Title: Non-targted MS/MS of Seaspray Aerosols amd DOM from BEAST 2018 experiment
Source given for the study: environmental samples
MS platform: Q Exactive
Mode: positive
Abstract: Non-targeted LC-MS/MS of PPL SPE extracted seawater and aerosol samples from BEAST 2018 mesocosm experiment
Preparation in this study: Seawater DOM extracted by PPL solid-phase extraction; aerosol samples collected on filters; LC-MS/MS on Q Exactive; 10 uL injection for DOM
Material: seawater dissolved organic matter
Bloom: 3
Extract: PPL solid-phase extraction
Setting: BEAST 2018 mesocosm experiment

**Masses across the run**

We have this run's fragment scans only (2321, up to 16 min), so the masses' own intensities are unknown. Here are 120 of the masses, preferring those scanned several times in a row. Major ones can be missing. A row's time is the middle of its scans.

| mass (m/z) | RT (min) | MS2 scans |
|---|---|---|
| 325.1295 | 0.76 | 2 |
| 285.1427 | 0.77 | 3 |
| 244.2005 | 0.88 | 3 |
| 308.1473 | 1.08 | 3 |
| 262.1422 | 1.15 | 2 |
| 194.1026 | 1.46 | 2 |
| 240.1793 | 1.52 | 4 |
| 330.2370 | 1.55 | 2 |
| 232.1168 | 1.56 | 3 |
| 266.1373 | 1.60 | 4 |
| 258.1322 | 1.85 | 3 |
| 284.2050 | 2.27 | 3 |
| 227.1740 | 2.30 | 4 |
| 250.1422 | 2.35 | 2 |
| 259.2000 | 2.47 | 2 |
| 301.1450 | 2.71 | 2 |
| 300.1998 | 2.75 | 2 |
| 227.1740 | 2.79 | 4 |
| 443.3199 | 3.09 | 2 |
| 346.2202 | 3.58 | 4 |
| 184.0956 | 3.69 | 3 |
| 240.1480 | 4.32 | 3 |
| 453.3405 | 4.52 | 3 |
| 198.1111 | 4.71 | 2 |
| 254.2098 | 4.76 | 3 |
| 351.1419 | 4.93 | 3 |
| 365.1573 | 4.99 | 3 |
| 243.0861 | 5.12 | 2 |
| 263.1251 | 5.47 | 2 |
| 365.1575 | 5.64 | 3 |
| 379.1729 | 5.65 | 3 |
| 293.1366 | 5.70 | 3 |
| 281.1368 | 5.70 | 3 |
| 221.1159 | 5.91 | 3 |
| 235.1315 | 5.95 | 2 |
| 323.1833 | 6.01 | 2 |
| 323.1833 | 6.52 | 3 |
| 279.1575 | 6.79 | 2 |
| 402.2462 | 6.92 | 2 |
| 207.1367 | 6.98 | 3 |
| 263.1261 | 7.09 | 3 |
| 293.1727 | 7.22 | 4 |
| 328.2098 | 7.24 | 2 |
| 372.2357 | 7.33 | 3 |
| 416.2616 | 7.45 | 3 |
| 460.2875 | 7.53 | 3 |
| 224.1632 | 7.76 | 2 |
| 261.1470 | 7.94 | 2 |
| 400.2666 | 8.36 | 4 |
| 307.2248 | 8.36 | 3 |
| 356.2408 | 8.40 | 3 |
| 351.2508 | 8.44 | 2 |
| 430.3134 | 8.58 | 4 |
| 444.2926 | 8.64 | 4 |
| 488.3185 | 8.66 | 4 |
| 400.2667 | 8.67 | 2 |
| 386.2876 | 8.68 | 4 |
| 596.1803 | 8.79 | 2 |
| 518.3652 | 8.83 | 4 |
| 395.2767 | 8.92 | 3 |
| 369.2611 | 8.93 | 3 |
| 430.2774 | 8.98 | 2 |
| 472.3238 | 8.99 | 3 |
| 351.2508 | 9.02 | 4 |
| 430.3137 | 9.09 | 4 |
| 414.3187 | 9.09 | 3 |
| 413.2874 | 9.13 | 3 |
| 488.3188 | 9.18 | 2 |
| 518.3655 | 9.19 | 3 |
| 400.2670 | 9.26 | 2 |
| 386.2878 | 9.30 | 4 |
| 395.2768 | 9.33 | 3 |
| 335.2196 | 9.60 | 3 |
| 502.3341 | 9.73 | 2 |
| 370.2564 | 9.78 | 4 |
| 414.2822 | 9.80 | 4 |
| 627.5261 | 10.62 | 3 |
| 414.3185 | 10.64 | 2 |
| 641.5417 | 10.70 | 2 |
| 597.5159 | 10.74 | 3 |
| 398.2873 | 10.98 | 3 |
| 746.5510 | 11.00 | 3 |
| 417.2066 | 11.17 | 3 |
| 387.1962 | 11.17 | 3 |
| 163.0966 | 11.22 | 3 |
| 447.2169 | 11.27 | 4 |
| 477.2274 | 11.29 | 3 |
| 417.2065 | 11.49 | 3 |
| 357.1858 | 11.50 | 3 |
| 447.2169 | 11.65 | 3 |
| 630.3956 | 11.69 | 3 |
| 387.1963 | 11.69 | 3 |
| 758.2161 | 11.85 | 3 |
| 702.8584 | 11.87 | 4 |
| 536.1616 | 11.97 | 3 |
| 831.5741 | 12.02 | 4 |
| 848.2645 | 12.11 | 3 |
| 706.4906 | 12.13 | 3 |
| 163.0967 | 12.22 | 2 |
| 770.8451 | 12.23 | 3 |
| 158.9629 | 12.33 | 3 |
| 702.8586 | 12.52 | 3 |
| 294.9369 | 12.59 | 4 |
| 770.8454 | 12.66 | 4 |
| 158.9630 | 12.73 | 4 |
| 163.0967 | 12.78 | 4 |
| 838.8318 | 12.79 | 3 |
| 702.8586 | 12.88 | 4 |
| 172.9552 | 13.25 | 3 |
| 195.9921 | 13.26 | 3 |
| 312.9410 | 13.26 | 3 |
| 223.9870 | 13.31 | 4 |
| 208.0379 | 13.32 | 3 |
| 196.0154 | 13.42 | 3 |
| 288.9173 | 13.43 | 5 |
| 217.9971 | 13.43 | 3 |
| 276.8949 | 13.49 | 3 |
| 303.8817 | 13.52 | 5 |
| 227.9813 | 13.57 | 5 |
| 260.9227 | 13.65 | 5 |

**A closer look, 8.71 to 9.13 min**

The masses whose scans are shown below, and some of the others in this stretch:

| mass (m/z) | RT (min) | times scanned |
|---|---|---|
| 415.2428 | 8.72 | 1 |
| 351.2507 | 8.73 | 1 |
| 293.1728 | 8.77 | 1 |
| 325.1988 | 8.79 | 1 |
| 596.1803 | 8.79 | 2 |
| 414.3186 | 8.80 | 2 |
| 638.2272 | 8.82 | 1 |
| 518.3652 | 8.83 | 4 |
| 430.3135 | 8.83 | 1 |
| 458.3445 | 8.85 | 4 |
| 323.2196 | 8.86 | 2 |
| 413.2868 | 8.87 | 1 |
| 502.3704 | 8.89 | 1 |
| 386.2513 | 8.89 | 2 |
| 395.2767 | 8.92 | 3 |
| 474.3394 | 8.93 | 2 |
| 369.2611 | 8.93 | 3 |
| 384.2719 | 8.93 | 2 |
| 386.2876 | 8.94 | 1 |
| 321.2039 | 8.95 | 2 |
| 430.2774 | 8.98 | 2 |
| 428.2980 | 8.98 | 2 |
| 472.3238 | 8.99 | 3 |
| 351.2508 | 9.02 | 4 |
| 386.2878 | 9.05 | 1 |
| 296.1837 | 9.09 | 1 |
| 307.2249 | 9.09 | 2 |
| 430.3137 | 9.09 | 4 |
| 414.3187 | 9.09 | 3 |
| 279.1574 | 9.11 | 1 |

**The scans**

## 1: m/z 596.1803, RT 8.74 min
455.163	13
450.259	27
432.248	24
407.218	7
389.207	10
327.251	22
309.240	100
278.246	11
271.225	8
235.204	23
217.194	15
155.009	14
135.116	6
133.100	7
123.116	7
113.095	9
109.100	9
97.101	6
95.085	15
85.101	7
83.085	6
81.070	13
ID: Mass differences fit C2H8NO4P to 455.163. Low-mass fragments fit 133.100 C10H13+, 113.095 C7H13O+, 109.100 C8H13+, 95.085 C7H11+, 81.070 C6H9+.

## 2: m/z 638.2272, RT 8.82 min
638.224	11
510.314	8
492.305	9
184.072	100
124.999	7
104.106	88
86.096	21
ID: Low-mass fragments fit 104.106 C5H14NO+, 86.096 C5H12N+.

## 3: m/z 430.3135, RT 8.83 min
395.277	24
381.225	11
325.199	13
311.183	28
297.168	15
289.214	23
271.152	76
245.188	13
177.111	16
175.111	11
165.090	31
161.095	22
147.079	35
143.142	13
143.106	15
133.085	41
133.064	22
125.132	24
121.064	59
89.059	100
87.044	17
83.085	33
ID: C23H44NO6+; most likely C23H40O6 as [M+NH4]+. No structure assigned. (p = 0.99)

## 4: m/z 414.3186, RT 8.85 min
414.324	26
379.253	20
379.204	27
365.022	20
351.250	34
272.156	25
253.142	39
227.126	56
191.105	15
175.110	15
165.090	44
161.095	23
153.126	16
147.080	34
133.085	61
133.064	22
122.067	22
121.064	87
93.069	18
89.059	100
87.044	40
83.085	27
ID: Peaks explained: 351.250 C21H35O4+, 227.126 C12H19O4+, 165.090 C10H13O2+, 147.080 C10H11O+, 121.064 C8H9O+, 87.044 C4H7O2+. C23H44NO5+; most likely C23H40O5 as [M+NH4]+. No structure assigned. (p = 0.88)

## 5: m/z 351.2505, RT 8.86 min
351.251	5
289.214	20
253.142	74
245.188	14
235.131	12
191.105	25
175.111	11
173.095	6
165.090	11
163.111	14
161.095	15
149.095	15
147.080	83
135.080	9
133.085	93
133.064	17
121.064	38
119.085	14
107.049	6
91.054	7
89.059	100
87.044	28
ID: Fragments: 253.142 C14H21O4+, 147.080 C10H11O+, 121.064 C8H9O+. Composition C21H35O4+; not identified further. (p = 1.00)

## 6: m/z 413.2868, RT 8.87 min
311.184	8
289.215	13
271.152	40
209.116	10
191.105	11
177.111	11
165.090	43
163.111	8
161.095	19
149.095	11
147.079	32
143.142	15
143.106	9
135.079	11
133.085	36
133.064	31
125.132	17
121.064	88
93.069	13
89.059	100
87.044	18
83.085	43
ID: Comes out with scan 3, and together they fit one molecule, C23H40O6, as [M+NH4]+ there and [M+H]+ here. So this ion is probably C23H41O6+.

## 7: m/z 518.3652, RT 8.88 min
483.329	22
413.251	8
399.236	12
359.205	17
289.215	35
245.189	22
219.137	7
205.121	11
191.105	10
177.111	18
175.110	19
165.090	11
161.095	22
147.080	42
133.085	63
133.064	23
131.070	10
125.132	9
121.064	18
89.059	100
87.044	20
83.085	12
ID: Assigned product ions: 245.189 C17H25O+, 147.080 C10H11O+, 133.064 C9H9O+. C27H52NO8+; most likely C27H48O8 as [M+NH4]+. No structure assigned. (p = 0.98)

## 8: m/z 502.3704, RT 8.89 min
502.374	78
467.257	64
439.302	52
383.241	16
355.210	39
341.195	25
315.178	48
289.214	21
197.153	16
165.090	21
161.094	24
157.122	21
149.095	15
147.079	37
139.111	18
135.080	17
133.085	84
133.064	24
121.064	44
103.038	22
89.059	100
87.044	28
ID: Low-mass fragments fit 133.085 C6H13O3+, 121.064 C8H9O+, 103.038 C4H7O3+, 89.059 C4H9O2+, 87.044 C4H7O2+.

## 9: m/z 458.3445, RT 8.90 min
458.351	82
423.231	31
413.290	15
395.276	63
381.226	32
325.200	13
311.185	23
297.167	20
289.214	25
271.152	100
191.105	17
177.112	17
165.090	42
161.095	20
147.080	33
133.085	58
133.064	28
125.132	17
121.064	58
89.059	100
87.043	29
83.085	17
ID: Low-mass fragments fit 165.090 C10H13O2+, 133.085 C6H13O3+, 121.064 C8H9O+, 89.059 C4H9O2+, 87.043 C4H7O2+. Ranked ion formulas (unconfirmed): C25H48NO6+, score 0.57.

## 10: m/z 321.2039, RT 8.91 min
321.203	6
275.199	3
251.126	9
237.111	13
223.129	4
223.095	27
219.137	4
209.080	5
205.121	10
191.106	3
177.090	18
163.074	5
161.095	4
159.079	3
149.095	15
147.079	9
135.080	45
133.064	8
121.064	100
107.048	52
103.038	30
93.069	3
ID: Composition C19H29O4+; not identified further. (p = 0.99)

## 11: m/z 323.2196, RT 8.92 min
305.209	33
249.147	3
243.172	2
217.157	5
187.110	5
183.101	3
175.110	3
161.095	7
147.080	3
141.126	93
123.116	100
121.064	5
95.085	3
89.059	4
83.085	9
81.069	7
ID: Composition C19H31O4+; not identified further. (p = 0.99) Likely class: Phenol ethers.

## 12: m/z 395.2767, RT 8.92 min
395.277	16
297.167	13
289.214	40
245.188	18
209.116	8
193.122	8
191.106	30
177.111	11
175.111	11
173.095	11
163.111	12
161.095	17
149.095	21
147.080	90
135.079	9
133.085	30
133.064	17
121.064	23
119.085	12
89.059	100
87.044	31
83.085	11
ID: Assigned product ions: 289.214 C19H29O2+, 147.080 C10H11O+, 87.044 C4H7O2+. Composition C23H39O5+; not identified further. (p = 0.97)

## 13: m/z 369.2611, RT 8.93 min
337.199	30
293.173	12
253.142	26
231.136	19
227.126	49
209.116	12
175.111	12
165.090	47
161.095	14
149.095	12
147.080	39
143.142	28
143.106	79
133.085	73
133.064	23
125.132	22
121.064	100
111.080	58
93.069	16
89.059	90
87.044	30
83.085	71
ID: C21H37O5+; most likely C21H36O5 as [M+H]+. No structure assigned. (p = 0.97)

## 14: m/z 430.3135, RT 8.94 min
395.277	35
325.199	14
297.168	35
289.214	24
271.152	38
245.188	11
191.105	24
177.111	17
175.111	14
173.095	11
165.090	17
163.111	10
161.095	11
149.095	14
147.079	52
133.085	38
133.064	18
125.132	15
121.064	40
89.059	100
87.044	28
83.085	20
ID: C23H44NO6+; most likely C23H40O6 as [M+NH4]+. No structure assigned. (p = 0.99)

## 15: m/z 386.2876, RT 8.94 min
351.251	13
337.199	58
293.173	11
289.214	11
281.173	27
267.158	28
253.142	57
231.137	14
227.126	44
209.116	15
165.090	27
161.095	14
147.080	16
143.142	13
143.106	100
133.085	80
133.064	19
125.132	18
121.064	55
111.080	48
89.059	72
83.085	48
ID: Comes out with scan 13, and together they fit one molecule, C21H36O5, as [M+H]+ there and [M+NH4]+ here. So this ion is probably C21H40NO5+.

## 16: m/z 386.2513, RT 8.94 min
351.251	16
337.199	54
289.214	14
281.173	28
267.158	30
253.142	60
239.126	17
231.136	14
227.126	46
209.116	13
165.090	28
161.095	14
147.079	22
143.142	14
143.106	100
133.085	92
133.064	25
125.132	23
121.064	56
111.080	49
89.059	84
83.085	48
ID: C20H36NO6+; most likely C20H32O6 as [M+NH4]+. No structure assigned. (p = 0.99)

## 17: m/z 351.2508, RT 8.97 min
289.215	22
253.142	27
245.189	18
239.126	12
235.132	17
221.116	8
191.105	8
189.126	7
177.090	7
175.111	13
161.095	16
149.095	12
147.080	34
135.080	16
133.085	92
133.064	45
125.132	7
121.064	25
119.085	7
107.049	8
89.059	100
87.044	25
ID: Fragment formulas: 253.142 C14H21O4+, 147.080 C10H11O+, 133.064 C9H9O+. Composition C21H35O4+; not identified further. (p = 1.00)

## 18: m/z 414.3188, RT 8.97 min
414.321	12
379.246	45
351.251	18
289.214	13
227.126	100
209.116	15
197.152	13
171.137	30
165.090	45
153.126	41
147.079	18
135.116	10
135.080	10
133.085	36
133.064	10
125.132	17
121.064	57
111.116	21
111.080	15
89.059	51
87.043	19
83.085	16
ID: C23H44NO5+; most likely C23H40O5 as [M+NH4]+. No structure assigned. (p = 0.90)

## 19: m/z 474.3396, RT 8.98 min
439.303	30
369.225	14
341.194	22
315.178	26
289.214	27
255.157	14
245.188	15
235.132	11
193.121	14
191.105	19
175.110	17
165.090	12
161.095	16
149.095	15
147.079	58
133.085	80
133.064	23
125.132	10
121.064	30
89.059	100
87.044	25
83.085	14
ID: Fragment formulas: 439.303 C25H43O6+, 147.079 C10H11O+, 121.064 C8H9O+. C25H48NO7+; most likely C25H44O7 as [M+NH4]+. No structure assigned. (p = 0.99)

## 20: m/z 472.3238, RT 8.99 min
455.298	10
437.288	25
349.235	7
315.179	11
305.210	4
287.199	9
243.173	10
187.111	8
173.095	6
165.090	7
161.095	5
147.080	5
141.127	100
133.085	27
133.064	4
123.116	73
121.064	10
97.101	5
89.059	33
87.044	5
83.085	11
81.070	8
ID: Peaks explained: 141.127 C9H17O+, 123.116 C9H15+. C25H46NO7+; most likely C25H42O7 as [M+NH4]+. No structure assigned. (p = 1.00)

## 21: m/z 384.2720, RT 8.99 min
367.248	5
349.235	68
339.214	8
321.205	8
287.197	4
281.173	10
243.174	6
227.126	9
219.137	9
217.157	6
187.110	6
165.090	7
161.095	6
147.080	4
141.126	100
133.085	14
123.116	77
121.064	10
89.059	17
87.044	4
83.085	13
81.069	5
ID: C21H38NO5+; most likely C21H34O5 as [M+NH4]+. No structure assigned. (p = 0.99)

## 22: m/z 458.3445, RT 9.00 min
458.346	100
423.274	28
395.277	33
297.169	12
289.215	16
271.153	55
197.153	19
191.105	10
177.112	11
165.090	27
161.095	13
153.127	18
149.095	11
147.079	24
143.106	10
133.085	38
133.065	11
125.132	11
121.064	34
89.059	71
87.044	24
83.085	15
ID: C25H48NO6+; most likely C25H44O6 as [M+NH4]+. No structure assigned. (p = 0.98)

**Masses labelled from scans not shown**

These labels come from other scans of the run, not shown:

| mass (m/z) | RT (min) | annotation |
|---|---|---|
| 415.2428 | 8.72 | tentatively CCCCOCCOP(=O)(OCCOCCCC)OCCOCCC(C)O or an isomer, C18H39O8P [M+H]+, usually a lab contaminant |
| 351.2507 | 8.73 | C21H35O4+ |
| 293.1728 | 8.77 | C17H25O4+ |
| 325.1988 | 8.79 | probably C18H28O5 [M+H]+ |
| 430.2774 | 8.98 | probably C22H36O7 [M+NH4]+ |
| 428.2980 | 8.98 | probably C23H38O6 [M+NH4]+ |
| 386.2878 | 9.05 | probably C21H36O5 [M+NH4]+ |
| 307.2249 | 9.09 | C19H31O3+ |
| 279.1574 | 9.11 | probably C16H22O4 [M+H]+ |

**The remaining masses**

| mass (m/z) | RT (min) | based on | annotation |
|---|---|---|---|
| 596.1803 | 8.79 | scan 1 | unknown |
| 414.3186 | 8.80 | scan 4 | probably C23H40O5 [M+NH4]+ |
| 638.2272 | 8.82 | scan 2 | unknown |
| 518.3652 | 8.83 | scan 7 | probably C27H48O8 [M+NH4]+ |
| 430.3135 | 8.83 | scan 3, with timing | probably [M+NH4]+ of the molecule that gives 413.2868 (C23H40O6) |
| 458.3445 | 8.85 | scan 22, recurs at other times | probably C25H44O6 [M+NH4]+ (perhaps background, or a peak's tail) |
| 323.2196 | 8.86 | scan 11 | C19H31O4+ |
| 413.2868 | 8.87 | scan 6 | probably C23H40O6 [M+H]+ |
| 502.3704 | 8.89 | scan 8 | unknown |
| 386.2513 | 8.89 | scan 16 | probably C20H32O6 [M+NH4]+ |
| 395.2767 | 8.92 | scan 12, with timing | probably [M+H-H2O]+ of the molecule that gives 413.2868 (C23H40O6) |
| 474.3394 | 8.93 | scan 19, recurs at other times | probably C25H44O7 [M+NH4]+ (perhaps background, or a peak's tail) |
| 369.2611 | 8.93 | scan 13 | probably C21H36O5 [M+H]+ |
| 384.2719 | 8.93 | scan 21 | probably C21H34O5 [M+NH4]+ |
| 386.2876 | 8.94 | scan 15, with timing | probably [M+NH4]+ of the molecule that gives 369.2611 (C21H36O5) |
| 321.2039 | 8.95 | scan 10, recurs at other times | C19H29O4+ (perhaps background, or a peak's tail) |
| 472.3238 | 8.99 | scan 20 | probably C25H42O7 [M+NH4]+ |
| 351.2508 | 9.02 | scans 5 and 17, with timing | probably [M+H-H2O]+ of the molecule that gives 386.2878 (C21H36O5) |
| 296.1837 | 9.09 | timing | probably [M+NH4]+ of the molecule that gives 279.1574 (C16H22O4) |
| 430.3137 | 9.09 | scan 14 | probably C23H40O6 [M+NH4]+ |
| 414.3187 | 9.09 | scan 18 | probably C23H40O5 [M+NH4]+ |

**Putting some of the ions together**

- At 8.87 min, 3 masses probably come from one molecule, C23H40O6: 413.2868 [M+H]+, 430.3135 [M+NH4]+ and 395.2767 [M+H-H2O]+.
- At 8.93 min, 2 masses probably come from one molecule, C21H36O5: 369.2611 [M+H]+ and 386.2876 [M+NH4]+.
- At 9.05 min, 2 masses probably come from one molecule, C21H36O5: 386.2878 [M+NH4]+ and 351.2508 [M+H-H2O]+.
- At 9.11 min, 2 masses probably come from one molecule, C16H22O4: 279.1574 [M+H]+ and 296.1837 [M+NH4]+.